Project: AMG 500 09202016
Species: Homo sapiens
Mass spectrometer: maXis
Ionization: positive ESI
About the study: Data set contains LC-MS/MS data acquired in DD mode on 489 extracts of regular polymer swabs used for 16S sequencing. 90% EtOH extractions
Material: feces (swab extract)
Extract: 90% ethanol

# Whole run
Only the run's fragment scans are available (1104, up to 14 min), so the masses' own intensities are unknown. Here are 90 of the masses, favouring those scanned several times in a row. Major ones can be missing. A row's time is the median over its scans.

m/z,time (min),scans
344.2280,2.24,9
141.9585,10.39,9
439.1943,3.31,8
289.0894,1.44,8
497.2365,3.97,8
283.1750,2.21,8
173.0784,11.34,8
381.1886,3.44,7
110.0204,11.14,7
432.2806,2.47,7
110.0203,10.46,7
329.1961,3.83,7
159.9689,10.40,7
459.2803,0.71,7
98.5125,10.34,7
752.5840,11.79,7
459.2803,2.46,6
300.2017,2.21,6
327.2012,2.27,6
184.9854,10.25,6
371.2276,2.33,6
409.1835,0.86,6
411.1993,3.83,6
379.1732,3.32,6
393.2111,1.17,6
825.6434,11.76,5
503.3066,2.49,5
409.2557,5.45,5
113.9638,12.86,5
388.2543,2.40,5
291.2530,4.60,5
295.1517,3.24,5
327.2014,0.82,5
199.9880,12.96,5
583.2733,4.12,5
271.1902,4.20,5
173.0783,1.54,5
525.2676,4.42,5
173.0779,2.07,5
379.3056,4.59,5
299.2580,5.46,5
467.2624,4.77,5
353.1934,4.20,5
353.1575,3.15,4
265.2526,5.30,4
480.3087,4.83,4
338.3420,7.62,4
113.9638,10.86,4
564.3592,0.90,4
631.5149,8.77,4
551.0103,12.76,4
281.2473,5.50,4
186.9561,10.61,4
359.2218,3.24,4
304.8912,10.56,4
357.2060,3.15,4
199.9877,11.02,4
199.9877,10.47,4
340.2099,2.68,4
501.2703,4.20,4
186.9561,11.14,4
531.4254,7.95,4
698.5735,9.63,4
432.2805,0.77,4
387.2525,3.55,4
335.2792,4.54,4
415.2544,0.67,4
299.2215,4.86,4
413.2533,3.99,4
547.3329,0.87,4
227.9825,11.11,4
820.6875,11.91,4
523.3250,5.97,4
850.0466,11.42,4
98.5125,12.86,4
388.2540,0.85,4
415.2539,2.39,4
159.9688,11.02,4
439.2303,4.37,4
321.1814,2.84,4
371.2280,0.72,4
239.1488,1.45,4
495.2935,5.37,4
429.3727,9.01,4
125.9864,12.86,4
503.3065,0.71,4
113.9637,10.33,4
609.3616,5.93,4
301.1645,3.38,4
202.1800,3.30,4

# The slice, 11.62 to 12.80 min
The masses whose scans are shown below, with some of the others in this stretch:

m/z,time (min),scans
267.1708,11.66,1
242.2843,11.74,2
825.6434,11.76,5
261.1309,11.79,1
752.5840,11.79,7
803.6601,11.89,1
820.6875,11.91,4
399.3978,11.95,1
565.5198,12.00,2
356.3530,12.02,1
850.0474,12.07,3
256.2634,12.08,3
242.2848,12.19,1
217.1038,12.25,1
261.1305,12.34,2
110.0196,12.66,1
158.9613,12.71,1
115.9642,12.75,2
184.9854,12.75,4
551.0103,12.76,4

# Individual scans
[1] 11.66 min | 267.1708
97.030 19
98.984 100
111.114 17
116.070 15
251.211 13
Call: Likely formula C12H27O4P ([M+H]+, ion C12H28O4P+). Class: Organic phosphoric acids and derivatives. This scan alone may not settle the call.
Peak formulas, by exact mass: 98.984 H4O4P+
Candidates for C12H27O4P [M+H]+, with the chance of each: Tributyl phosphate, CCCCOP(=O)(OCCCC)OCCCC, p=0.11; Triisobutyl phosphate, CC(C)COP(=O)(OCC(C)C)OCC(C)C, p=0.05; not listed, p=0.84

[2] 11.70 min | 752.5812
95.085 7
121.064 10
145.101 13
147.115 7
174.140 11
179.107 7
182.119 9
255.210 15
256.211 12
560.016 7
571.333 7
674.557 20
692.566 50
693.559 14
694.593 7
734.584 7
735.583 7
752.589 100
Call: Small ions: 145.101 C11H13+.

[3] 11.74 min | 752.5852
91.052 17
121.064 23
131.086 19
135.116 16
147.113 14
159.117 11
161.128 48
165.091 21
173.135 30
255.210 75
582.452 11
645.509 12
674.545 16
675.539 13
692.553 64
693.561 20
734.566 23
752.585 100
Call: Small ions: 161.128 C7H17N2O2+, 159.117 C12H15+, 147.113 C6H15N2O2+.

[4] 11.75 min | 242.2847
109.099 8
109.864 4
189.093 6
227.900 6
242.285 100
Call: Ion formula probably C16H36N+.

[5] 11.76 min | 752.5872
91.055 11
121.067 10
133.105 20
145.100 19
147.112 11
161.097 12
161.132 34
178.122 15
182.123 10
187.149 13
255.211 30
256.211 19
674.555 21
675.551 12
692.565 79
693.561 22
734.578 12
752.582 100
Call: Mass differences fit H2O to 734.578, C2H4O2 to 692.565. Small ions: 161.132 C12H17+.

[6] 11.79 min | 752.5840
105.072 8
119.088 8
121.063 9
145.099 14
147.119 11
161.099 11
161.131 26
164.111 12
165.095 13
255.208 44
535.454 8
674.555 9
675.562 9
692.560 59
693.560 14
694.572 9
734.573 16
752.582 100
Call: Mass differences fit H2O to 734.573.

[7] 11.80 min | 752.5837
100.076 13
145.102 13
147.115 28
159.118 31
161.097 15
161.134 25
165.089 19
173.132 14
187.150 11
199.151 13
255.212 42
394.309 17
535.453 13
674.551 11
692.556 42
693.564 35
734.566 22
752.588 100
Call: No annotation.

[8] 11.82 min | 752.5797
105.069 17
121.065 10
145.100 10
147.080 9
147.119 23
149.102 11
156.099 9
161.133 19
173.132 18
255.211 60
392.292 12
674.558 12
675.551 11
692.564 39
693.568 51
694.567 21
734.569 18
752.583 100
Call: Mass differences fit H2O to 734.569. Small ions: 173.132 C13H17+, 161.133 C12H17+, 121.065 C8H9O+, 105.069 C8H9+.

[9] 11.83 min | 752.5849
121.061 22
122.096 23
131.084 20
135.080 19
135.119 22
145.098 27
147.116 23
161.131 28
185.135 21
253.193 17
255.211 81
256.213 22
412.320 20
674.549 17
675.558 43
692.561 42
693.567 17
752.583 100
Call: Small ions: 147.116 C11H15+, 135.080 C9H11O+.

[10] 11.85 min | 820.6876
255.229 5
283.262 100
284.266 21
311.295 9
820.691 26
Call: Ion formula probably C46H94NO10+.
Peak formulas, by exact mass: 820.691 C46H94NO10+ precursor; 311.295 C20H39O2+; 283.262 C18H35O2+
Candidates for C46H90O10 [M+NH4]+, with the chance of each: CCCCCCCCCCCCCCCC(=O)OCCOCCOCCOCCOCCOCCOCCOC(=O)CCCCCCCCCCCCCCC, p=0.41; not listed, p=0.59

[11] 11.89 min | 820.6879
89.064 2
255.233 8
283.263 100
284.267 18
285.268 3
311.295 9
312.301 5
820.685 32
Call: Ion formula probably C46H94NO10+.
Peak formulas, by exact mass: 820.685 C46H94NO10+ precursor; 311.295 C20H39O2+; 283.263 C18H35O2+
Candidates for C46H90O10 [M+NH4]+, with the chance of each: CCCCCCCCCCCCCCCC(=O)OCCOCCOCCOCCOCCOCCOCCOC(=O)CCCCCCCCCCCCCCC, p=0.41; not listed, p=0.59

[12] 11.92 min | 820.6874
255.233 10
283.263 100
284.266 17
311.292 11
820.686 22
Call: Ion formula probably C46H94NO10+.
Peak formulas, by exact mass: 820.686 C46H94NO10+ precursor; 283.263 C18H35O2+
Candidates for C46H90O10 [M+NH4]+, with the chance of each: CCCCCCCCCCCCCCCC(=O)OCCOCCOCCOCCOCCOCCOCCOC(=O)CCCCCCCCCCCCCCC, p=0.41; not listed, p=0.59

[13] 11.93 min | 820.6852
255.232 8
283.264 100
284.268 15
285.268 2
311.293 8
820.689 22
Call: Ion formula probably C46H94NO10+.
Peak formulas, by exact mass: 820.689 C46H94NO10+ precursor; 283.264 C18H35O2+; 255.232 C16H31O2+
Candidates for C46H90O10 [M+NH4]+, with the chance of each: CCCCCCCCCCCCCCCC(=O)OCCOCCOCCOCCOCCOCCOCCOC(=O)CCCCCCCCCCCCCCC, p=0.41; not listed, p=0.59

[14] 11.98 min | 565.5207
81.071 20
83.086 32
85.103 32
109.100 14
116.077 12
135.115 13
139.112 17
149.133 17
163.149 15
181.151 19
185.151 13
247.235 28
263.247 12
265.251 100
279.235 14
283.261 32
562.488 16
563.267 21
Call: Ion formula C36H69O4+; adduct and structure open. This scan alone may not settle the call. Some main peaks are unassigned, so the spectrum may be mixed.

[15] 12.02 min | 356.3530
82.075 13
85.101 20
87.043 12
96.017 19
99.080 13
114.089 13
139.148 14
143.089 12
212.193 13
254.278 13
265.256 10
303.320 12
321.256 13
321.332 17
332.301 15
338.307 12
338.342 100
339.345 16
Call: Likely formula C22H45NO2 ([M+H]+, ion C22H46NO2+).

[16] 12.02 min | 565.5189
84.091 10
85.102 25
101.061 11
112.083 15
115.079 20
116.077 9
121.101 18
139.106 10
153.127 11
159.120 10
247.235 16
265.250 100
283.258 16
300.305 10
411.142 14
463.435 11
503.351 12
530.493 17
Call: Ion formula probably C36H69O4+.

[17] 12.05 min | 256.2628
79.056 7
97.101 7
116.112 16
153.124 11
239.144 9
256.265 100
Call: Ion formula probably C16H34NO+. This scan alone may not settle the call.

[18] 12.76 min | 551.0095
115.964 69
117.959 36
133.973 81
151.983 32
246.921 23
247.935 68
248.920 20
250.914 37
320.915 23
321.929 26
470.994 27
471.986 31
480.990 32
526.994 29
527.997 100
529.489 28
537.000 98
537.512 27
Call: Reads as inorganic or metal-containing ion.

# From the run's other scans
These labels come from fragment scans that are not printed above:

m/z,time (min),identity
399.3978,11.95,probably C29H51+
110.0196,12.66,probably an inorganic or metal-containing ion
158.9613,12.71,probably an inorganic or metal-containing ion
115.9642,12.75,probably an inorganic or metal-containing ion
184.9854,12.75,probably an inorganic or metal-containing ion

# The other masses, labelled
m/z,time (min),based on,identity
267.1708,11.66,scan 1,probably C12H27O4P [M+H]+
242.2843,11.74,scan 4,tentatively C16H36N+
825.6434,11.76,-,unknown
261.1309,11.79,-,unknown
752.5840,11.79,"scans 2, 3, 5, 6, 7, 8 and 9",unknown
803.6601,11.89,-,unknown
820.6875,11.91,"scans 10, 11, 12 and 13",tentatively C46H94NO10+
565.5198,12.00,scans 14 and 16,probably C36H69O4+ (the spectrum may be mixed)
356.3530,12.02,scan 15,probably C22H45NO2 [M+H]+
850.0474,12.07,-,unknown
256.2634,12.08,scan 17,tentatively C16H34NO+
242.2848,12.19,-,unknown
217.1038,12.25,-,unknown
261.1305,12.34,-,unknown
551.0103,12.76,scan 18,probably an inorganic or metal-containing ion